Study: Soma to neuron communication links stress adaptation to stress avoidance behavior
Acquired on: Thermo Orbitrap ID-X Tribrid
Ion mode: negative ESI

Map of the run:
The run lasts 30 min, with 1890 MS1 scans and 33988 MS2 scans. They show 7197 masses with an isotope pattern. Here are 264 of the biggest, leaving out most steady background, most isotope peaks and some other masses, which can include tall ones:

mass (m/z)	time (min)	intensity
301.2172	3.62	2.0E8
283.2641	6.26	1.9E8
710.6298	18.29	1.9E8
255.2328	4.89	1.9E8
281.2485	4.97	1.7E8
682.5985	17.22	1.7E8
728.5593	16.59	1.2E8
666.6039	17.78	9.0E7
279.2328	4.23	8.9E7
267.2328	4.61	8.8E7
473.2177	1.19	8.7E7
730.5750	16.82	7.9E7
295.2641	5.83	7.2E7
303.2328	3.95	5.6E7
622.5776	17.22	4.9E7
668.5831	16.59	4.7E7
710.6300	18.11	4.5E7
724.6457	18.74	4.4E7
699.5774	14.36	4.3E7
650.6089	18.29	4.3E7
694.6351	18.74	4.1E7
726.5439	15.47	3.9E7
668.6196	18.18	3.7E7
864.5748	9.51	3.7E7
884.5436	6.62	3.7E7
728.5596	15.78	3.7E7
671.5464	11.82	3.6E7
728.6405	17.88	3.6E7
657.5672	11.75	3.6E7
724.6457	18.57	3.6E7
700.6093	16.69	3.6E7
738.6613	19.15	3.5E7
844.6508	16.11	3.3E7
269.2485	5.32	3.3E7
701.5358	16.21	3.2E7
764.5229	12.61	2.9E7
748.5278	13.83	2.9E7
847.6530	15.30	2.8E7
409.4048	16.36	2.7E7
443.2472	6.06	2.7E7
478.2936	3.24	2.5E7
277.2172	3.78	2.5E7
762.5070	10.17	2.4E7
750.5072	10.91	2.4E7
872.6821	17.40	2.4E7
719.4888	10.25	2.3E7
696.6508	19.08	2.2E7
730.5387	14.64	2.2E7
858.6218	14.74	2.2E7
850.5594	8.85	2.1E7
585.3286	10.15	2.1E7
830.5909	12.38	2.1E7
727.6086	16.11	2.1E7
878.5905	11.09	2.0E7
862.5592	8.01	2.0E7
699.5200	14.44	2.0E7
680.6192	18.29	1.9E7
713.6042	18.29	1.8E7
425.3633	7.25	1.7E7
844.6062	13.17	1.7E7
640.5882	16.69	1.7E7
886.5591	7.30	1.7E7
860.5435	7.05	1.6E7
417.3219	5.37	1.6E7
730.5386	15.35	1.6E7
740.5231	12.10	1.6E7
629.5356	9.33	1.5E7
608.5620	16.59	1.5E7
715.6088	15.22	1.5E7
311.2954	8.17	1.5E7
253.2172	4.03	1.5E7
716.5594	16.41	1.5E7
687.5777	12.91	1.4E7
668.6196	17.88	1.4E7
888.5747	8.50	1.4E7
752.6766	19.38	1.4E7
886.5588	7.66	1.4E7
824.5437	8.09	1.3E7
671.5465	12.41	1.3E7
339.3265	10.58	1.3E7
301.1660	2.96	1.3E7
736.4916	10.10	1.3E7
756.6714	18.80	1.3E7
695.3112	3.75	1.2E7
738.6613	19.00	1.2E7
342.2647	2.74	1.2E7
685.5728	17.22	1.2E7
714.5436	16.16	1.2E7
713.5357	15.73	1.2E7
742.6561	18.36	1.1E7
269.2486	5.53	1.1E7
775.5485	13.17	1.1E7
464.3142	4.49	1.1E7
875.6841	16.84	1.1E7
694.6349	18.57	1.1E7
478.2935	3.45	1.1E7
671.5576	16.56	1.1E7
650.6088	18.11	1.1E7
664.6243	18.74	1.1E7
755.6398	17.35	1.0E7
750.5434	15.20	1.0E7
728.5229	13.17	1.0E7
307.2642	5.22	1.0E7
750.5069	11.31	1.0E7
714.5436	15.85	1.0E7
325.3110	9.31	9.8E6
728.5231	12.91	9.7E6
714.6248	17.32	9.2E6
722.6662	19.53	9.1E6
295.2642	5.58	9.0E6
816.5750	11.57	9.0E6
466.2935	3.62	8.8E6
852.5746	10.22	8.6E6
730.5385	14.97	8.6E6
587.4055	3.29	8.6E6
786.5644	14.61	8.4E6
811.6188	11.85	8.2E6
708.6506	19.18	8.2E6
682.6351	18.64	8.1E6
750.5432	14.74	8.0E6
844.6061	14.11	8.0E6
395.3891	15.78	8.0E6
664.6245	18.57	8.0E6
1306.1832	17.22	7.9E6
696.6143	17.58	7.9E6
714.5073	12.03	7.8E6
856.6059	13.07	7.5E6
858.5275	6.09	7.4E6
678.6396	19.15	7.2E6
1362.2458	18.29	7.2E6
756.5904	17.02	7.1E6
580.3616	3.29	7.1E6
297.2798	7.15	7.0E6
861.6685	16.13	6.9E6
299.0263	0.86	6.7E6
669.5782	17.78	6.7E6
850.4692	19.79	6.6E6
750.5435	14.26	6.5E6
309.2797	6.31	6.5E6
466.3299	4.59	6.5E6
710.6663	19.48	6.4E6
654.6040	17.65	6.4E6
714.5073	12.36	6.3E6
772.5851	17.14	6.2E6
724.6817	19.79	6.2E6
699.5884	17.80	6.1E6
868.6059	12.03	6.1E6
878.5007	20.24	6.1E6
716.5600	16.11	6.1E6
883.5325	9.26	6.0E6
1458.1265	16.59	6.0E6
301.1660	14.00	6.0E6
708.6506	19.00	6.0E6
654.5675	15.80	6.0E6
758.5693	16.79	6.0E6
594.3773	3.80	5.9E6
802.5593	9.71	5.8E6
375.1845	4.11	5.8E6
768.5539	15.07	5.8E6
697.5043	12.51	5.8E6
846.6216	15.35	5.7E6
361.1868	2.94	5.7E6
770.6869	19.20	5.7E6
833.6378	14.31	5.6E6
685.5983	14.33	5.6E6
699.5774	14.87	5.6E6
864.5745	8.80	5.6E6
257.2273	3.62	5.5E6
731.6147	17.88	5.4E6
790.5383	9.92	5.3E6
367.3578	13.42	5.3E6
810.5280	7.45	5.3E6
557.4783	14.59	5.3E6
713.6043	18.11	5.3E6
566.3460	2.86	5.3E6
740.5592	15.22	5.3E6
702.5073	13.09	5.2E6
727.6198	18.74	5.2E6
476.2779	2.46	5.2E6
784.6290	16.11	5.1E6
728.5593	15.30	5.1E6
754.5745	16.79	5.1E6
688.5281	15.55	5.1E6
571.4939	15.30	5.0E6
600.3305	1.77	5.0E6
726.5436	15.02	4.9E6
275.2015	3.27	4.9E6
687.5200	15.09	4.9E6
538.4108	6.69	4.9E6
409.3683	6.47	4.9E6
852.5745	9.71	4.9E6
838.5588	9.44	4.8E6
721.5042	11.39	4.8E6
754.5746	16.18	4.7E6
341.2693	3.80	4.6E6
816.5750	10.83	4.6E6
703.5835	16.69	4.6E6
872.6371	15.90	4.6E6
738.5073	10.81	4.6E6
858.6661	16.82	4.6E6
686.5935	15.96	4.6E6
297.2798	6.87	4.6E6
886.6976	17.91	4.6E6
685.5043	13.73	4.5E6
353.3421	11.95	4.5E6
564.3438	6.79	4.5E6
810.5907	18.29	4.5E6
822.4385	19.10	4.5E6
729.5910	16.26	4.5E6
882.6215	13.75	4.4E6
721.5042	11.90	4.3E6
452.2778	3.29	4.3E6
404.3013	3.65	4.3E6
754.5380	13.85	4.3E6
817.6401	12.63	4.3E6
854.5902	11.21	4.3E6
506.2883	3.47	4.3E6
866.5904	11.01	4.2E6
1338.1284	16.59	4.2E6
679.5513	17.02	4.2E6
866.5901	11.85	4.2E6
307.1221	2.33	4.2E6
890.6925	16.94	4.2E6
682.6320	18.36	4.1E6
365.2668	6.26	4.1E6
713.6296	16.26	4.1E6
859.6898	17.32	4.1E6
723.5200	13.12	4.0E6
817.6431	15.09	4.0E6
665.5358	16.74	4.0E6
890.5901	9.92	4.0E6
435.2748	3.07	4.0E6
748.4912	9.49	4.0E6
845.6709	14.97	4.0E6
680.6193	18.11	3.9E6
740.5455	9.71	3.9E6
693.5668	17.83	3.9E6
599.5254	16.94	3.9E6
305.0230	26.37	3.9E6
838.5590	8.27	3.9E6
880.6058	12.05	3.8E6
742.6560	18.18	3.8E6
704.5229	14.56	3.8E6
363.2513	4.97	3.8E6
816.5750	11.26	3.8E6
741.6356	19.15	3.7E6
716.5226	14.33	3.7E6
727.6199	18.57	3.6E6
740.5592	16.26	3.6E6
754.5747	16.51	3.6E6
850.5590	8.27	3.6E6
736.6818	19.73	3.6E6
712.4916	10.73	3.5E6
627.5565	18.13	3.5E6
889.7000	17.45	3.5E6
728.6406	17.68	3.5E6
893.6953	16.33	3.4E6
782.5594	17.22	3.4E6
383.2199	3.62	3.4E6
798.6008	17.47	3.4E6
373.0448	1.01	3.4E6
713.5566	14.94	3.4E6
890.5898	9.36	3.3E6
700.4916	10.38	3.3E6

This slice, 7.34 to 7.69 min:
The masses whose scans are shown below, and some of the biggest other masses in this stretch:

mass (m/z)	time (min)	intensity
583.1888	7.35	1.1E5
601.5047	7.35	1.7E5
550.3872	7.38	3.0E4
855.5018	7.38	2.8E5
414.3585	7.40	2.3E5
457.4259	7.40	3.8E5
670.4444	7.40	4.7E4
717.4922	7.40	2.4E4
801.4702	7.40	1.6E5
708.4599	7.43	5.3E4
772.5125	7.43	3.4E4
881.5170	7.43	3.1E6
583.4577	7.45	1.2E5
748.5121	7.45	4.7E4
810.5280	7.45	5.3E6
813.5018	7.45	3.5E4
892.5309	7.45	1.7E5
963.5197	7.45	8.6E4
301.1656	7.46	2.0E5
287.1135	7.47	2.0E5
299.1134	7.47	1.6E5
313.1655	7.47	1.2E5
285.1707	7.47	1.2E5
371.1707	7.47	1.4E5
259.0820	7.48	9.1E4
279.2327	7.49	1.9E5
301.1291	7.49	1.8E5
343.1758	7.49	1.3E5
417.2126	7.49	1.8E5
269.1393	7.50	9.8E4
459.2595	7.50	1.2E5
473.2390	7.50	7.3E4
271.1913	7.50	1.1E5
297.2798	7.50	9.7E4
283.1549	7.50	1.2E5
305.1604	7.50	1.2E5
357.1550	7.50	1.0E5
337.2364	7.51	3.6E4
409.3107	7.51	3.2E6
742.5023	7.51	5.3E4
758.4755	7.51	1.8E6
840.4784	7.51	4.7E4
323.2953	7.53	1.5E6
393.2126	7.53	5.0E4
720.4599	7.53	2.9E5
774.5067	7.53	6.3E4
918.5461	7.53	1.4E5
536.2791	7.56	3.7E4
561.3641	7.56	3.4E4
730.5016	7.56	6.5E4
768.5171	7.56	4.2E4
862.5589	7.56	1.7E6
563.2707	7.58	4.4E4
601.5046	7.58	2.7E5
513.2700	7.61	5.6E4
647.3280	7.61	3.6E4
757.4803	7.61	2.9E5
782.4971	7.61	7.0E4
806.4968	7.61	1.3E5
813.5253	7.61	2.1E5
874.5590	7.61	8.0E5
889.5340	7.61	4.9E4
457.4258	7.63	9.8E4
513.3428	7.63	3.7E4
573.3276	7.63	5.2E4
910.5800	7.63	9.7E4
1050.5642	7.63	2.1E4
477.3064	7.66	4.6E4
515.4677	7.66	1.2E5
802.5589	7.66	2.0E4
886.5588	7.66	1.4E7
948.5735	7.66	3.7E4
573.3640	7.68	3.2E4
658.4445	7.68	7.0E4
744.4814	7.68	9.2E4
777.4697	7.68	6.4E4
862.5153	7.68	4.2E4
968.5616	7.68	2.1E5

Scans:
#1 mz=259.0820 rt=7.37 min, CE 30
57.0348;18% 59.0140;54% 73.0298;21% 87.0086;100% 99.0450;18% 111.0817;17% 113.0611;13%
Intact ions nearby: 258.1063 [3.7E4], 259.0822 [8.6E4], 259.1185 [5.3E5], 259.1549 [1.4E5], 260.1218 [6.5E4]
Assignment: Composition C11H15O7-; not identified further.
Peak assignments: 57.0348: C3H5O-; 59.0140: C2H3O2-; 73.0298: C3H5O2-; 87.0086: C3H3O3-; 99.0450: C5H7O2-; 111.0817: C7H11O-; 113.0611: C6H9O2-

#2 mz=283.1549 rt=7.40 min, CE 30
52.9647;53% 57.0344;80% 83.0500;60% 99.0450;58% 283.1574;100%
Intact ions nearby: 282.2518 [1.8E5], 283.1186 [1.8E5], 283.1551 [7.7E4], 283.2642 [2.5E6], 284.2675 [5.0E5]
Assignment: Composition C15H23O5-; not identified further.
Peak assignments: 57.0344: C3H5O-; 83.0500: C5H7O-; 99.0450: C5H7O2-; 283.1574: C15H23O5- (precursor)

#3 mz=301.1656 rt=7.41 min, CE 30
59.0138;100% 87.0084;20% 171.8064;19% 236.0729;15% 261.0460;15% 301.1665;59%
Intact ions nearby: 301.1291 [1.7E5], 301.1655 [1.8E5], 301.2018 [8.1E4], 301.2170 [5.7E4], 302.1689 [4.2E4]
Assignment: Composition C15H25O6-; not identified further.
Peak assignments: 59.0138: C2H3O2-; 87.0084: C3H3O3-; 301.1665: C15H25O6- (precursor)

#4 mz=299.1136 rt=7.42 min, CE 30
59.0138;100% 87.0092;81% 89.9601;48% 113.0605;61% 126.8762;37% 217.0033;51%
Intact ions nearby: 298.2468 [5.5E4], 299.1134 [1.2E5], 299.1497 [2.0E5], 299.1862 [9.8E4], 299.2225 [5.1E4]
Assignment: Best ion formula, uncertain: C14H19O7-. This scan alone may not settle the call. The spectrum may be mixed.
Peak assignments: 59.0138: C2H3O2-; 87.0092: C3H3O3-; 113.0605: C6H9O2-

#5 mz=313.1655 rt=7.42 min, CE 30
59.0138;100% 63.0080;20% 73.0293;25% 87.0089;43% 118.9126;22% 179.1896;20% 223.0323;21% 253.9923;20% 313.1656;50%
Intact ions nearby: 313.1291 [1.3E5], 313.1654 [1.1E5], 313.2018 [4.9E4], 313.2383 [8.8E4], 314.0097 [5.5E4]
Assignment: Best ion formula, uncertain: C16H25O6-. The spectrum may be mixed.
Peak assignments: 59.0138: C2H3O2-; 63.0080: CH3O3-; 73.0293: C3H5O2-; 87.0089: C3H3O3-; 313.1656: C16H25O6- (precursor)

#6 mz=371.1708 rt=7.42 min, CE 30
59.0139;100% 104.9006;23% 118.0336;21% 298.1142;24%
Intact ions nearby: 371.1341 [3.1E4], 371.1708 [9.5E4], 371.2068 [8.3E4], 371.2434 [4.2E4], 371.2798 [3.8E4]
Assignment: Best ion formula, uncertain: C18H27O8-. The spectrum may be mixed.
Peak assignments: 59.0139: C2H3O2-

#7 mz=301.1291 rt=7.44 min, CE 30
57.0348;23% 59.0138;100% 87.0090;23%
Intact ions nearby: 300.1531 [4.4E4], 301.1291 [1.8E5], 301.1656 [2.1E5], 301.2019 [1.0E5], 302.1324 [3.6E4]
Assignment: Composition C14H21O7-; not identified further.
Peak assignments: 57.0348: C3H5O-; 59.0138: C2H3O2-; 87.0090: C3H3O3-

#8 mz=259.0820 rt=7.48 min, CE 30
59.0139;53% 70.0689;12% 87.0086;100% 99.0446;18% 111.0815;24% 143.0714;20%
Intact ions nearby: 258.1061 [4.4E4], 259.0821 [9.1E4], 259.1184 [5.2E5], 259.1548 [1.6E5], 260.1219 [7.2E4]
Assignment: Composition C11H15O7-; not identified further.
Peak assignments: 59.0139: C2H3O2-; 87.0086: C3H3O3-; 99.0446: C5H7O2-; 111.0815: C7H11O-; 143.0714: C7H11O3-

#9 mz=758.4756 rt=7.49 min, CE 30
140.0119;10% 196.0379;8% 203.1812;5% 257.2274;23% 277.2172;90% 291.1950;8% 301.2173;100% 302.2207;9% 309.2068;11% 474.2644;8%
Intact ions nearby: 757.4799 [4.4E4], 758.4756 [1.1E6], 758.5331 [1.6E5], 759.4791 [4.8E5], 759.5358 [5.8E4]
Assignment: PE 18:3_20:5, C43H70NO8P, [M-H]-; phosphatidylethanolamine by its class-specific fragments. Chain lengths come from the fragments; sn-positions and double-bond positions are open.
Peak assignments: 140.0119: C2H7NO4P-; 196.0379: C5H11NO5P-; 203.1812: C15H23-; 257.2274: C19H29-; 277.2172: C18H29O2-; 301.2173: C20H29O2-; 309.2068: C18H29O4-

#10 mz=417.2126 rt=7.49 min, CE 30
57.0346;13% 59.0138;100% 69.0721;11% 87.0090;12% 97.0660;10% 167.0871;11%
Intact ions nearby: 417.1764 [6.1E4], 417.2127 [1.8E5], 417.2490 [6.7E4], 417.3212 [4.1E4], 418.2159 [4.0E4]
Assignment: Composition C20H33O9-; not identified further.
Peak assignments: 57.0346: C3H5O-; 59.0138: C2H3O2-; 87.0090: C3H3O3-; 97.0660: C6H9O-; 167.0871: C13H11-

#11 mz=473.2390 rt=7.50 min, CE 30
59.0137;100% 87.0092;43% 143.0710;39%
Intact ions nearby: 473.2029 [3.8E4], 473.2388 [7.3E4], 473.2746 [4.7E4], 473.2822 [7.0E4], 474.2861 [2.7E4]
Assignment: Best ion formula, uncertain: C23H37O10-. This ion alone may not settle the call. The spectrum may be mixed.
Peak assignments: 59.0137: C2H3O2-; 87.0092: C3H3O3-; 143.0710: C7H11O3-

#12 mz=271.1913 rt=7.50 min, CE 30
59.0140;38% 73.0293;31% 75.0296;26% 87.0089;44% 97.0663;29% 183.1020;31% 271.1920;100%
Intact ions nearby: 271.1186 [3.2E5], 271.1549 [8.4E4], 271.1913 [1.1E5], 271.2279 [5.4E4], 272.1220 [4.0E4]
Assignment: Composition C15H27O4-; not identified further.
Peak assignments: 59.0140: C2H3O2-; 73.0293: C3H5O2-; 87.0089: C3H3O3-; 97.0663: C6H9O-; 183.1020: C10H15O3- (C5H12O lost); 271.1920: C15H27O4- (precursor)

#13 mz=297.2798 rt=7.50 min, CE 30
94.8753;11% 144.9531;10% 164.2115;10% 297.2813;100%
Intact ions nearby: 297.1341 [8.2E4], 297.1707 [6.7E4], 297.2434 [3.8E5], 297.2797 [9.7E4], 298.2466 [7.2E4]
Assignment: Best ion formula, uncertain: C19H37O2-. This scan alone may not settle the call. The spectrum may be mixed.

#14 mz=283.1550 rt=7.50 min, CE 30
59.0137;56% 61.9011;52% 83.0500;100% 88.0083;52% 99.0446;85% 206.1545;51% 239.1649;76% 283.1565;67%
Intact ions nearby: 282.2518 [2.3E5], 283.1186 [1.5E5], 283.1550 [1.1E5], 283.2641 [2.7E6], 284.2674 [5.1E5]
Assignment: Best ion formula, uncertain: C15H23O5-. The spectrum may be mixed.
Peak assignments: 59.0137: C2H3O2-; 83.0500: C5H7O-; 99.0446: C5H7O2-; 239.1649: C14H23O3- (CO2 lost); 283.1565: C15H23O5- (precursor)

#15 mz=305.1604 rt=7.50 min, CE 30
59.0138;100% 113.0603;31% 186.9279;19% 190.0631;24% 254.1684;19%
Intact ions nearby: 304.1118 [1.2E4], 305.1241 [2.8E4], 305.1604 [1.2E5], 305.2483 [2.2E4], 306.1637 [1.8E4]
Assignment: Best ion formula, uncertain: C14H25O7-.
Peak assignments: 59.0138: C2H3O2-; 113.0603: C6H9O2-; 190.0631: C11H10O3-•

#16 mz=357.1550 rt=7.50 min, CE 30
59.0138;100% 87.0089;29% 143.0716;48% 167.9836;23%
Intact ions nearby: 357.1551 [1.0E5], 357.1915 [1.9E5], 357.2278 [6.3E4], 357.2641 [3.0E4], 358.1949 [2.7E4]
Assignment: Composition C17H25O8-; not identified further.
Peak assignments: 59.0138: C2H3O2-; 87.0089: C3H3O3-; 143.0716: C7H11O3-

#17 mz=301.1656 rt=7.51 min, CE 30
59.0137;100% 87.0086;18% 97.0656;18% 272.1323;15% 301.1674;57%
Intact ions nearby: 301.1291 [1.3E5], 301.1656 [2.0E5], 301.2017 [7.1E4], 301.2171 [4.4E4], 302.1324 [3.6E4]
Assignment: Composition C15H25O6-; not identified further.
Peak assignments: 59.0137: C2H3O2-; 87.0086: C3H3O3-; 97.0656: C6H9O-; 301.1674: C15H25O6- (precursor)

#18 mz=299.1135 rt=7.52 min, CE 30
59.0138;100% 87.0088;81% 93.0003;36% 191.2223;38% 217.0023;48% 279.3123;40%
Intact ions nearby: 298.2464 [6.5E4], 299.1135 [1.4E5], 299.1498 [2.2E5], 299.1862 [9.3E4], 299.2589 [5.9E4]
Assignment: Best ion formula, uncertain: C14H19O7-. This scan alone may not settle the call. The spectrum may be mixed.
Peak assignments: 59.0138: C2H3O2-; 87.0088: C3H3O3-

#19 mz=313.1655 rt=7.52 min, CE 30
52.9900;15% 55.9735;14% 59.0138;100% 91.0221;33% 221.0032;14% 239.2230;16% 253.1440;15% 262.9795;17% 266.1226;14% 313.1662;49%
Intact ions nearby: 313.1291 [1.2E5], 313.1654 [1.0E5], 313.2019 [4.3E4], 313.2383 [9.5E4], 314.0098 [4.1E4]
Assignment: Best ion formula, uncertain: C16H25O6-. This scan alone may not settle the call. The spectrum may be mixed.

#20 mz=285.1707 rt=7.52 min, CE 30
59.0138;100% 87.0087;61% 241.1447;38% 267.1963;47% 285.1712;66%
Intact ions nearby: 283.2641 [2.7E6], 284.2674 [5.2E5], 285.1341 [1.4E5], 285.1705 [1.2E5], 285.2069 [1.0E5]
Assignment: Best ion formula, uncertain: C15H25O5-. The spectrum may be mixed.
Peak assignments: 59.0138: C2H3O2-; 87.0087: C3H3O3-; 241.1447: C13H21O4- (C2H4O lost); 285.1712: C15H25O5- (precursor)

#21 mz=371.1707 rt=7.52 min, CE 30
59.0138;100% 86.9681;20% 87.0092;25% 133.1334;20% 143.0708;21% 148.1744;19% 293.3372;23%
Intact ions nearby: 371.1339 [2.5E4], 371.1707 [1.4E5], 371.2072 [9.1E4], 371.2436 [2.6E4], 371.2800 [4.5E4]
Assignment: Composition C18H27O8-; not identified further.
Peak assignments: 59.0138: C2H3O2-; 87.0092: C3H3O3-; 143.0708: C7H11O3-

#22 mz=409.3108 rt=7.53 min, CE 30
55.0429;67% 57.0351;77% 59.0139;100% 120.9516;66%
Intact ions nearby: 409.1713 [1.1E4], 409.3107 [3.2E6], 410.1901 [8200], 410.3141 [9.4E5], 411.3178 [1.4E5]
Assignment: Best ion formula, uncertain: C28H41O2-.
Peak assignments: 57.0351: C3H5O-; 59.0139: C2H3O2-

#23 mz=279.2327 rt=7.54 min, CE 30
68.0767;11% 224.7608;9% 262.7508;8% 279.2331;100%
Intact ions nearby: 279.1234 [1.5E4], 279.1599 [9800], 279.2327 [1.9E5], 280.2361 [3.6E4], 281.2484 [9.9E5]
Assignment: Best ion formula, uncertain: C18H31O2-. This ion alone may not settle the call.

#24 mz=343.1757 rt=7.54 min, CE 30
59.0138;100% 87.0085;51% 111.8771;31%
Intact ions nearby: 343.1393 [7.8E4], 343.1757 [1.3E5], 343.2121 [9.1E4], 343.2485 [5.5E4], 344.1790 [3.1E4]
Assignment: Composition C17H27O7-; not identified further.
Peak assignments: 59.0138: C2H3O2-; 87.0085: C3H3O3-

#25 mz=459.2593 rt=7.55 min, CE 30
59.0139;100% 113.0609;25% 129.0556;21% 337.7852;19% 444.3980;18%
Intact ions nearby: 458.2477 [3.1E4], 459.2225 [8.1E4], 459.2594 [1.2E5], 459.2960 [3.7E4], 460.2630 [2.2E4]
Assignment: Best ion formula, uncertain: C23H39O9-. The spectrum may be mixed.
Peak assignments: 59.0139: C2H3O2-; 113.0609: C6H9O2-; 129.0556: C6H9O3-

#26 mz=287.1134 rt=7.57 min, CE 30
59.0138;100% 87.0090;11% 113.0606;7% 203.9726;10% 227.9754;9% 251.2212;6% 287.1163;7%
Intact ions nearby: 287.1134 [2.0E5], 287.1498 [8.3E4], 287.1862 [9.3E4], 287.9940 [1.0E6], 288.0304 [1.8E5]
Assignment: Best ion formula, uncertain: C13H19O7-. The spectrum may be mixed.
Peak assignments: 59.0138: C2H3O2-; 87.0090: C3H3O3-; 113.0606: C6H9O2-; 287.1163: C13H19O7- (precursor)

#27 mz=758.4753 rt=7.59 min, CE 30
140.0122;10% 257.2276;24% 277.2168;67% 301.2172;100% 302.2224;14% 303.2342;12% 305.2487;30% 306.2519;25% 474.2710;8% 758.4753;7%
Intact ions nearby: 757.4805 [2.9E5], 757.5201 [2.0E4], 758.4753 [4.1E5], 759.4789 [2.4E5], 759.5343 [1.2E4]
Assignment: phosphatidylethanolamine; PE 18:3_20:5; C43H70NO8P; [M-H]-. Chain lengths come from the fragments; sn-positions and double-bond positions are open.
Peak assignments: 140.0122: C2H7NO4P-; 257.2276: C19H29-; 277.2168: C18H29O2-; 301.2172: C20H29O2-; 305.2487: C20H33O2-; 758.4753: C43H69NO8P- (precursor)

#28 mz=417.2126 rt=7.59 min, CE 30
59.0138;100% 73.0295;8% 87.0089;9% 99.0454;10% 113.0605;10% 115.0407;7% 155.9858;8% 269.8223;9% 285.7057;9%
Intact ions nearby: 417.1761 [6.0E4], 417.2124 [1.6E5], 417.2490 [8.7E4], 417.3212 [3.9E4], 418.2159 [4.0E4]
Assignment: Composition C20H33O9-; not identified further.
Peak assignments: 59.0138: C2H3O2-; 73.0295: C3H5O2-; 87.0089: C3H3O3-; 99.0454: C5H7O2-; 113.0605: C6H9O2-; 115.0407: C5H7O3-

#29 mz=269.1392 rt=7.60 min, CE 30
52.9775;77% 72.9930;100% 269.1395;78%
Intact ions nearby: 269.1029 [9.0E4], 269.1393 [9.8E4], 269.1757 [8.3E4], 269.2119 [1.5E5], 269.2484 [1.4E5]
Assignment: Composition C14H21O5-; not identified further. This scan alone may not settle the call. The spectrum may be mixed.
Peak assignments: 72.9930: C2HO3-; 269.1395: C14H21O5- (precursor)

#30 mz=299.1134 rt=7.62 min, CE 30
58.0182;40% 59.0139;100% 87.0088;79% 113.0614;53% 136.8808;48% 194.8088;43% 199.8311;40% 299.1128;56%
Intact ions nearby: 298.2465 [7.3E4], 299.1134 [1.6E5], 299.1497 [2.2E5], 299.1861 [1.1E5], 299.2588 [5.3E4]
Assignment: Best ion formula, uncertain: C14H19O7-. The spectrum may be mixed.
Peak assignments: 59.0139: C2H3O2-; 87.0088: C3H3O3-; 113.0614: C6H9O2-; 299.1128: C14H19O7- (precursor)

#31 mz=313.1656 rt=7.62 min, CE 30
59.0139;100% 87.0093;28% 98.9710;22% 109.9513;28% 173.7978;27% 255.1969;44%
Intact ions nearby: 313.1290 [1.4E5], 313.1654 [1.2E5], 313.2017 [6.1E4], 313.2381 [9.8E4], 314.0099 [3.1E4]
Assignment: Best ion formula, uncertain: C16H25O6-. This scan alone may not settle the call. The spectrum may be mixed.
Peak assignments: 59.0139: C2H3O2-; 87.0093: C3H3O3-

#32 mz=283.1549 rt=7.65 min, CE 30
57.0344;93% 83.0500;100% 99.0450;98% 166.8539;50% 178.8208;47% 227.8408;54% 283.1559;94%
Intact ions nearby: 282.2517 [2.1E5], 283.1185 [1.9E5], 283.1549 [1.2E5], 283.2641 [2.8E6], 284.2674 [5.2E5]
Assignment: Composition C15H23O5-; not identified further.
Peak assignments: 57.0344: C3H5O-; 83.0500: C5H7O-; 99.0450: C5H7O2-; 283.1559: C15H23O5- (precursor)

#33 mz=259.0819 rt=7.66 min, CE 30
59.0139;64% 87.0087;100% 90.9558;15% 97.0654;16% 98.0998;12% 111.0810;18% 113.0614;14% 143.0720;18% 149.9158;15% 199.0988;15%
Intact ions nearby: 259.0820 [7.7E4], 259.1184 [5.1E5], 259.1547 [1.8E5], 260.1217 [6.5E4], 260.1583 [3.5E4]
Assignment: Composition C11H15O7-; not identified further.
Peak assignments: 59.0139: C2H3O2-; 87.0087: C3H3O3-; 97.0654: C6H9O-; 111.0810: C7H11O-; 113.0614: C6H9O2-; 143.0720: C7H11O3-

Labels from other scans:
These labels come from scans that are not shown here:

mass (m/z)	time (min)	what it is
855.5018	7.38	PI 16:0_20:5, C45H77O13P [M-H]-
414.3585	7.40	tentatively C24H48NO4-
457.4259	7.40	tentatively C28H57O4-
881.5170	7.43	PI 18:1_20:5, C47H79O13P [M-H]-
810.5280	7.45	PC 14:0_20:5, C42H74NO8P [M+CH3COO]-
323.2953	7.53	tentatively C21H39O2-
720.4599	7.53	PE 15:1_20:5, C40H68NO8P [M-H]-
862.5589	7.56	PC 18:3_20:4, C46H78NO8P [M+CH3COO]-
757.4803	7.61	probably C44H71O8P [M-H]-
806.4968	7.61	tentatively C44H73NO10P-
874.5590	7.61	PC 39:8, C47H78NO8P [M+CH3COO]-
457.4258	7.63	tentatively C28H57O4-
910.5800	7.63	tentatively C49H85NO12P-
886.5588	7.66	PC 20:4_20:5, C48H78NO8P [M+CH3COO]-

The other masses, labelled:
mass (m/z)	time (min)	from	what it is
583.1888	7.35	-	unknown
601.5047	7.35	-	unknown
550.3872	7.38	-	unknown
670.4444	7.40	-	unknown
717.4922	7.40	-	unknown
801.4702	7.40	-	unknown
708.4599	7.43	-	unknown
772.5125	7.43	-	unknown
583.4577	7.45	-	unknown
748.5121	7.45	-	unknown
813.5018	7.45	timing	probably [M+NO3]- of the molecule that gives 810.5280 (PC 14:0_20:5)
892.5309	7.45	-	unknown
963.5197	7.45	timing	probably [M-H+CH3COONa]- of the molecule that gives 881.5170 (PI 18:1_20:5)
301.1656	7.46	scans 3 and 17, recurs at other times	C15H25O6- (perhaps background, or a peak's tail)
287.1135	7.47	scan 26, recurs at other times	tentatively C13H19O7- (the spectrum may be mixed) (perhaps background, or a peak's tail)
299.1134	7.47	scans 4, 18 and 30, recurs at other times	tentatively C14H19O7- (the spectrum may be mixed) (perhaps background, or a peak's tail)
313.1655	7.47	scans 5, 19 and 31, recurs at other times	tentatively C16H25O6- (the spectrum may be mixed) (perhaps background, or a peak's tail)
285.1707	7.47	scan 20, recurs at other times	tentatively C15H25O5- (the spectrum may be mixed) (perhaps background, or a peak's tail)
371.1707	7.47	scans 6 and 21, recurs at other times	tentatively C18H27O8- (the spectrum may be mixed) (perhaps background, or a peak's tail)
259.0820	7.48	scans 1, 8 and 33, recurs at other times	C11H15O7- (perhaps background, or a peak's tail)
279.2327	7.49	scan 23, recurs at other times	tentatively C18H31O2- (perhaps background, or a peak's tail)
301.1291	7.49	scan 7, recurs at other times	C14H21O7- (perhaps background, or a peak's tail)
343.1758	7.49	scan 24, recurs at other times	C17H27O7- (perhaps background, or a peak's tail)
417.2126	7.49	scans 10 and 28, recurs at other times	C20H33O9- (perhaps background, or a peak's tail)
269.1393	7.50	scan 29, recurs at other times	probably C14H21O5- (the spectrum may be mixed) (perhaps background, or a peak's tail)
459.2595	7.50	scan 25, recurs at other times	tentatively C23H39O9- (the spectrum may be mixed) (perhaps background, or a peak's tail)
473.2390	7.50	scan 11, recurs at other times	tentatively C23H37O10- (the spectrum may be mixed) (perhaps background, or a peak's tail)
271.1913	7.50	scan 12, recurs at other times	C15H27O4- (perhaps background, or a peak's tail)
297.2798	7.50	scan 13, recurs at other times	tentatively C19H37O2- (the spectrum may be mixed) (perhaps background, or a peak's tail)
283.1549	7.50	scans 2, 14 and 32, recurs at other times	C15H23O5- (perhaps background, or a peak's tail)
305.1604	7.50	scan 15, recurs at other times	tentatively C14H25O7- (perhaps background, or a peak's tail)
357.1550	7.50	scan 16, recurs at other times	C17H25O8- (perhaps background, or a peak's tail)
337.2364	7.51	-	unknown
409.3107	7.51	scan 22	tentatively C28H41O2-
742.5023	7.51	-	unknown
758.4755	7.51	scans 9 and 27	PE 18:3_20:5, C43H70NO8P [M-H]-
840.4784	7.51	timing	probably [M-H+CH3COONa]- of the molecule that gives 758.4755 (PE 18:3_20:5)
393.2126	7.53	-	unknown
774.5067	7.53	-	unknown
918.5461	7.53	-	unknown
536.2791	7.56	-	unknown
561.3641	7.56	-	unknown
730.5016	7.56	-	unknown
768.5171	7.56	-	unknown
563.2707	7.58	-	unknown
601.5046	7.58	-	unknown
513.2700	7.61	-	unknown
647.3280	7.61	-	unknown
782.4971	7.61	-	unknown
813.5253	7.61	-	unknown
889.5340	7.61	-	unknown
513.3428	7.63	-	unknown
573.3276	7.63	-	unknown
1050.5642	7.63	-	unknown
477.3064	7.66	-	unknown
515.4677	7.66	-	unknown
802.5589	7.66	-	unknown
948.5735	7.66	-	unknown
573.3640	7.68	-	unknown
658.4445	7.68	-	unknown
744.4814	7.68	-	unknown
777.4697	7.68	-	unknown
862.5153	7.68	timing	probably [M+Cl]- of the molecule that gives 886.5588 (PC 20:4_20:5)
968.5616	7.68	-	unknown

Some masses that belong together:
- At 7.43 min, 2 masses probably come from one molecule, PI 18:1_20:5 (C47H79O13P): 881.5170 [M-H]- and 963.5197 [M-H+CH3COONa]-.
- At 7.45 min, 2 masses probably come from one molecule, PC 14:0_20:5 (C42H74NO8P): 810.5280 [M+CH3COO]- and 813.5018 [M+NO3]-.
- At 7.51 min, 2 masses probably come from one molecule, PE 18:3_20:5 (C43H70NO8P): 758.4755 [M-H]- and 840.4784 [M-H+CH3COONa]-.
- At 7.66 min, 2 masses probably come from one molecule, PC 20:4_20:5 (C48H78NO8P): 886.5588 [M+CH3COO]- and 862.5153 [M+Cl]-.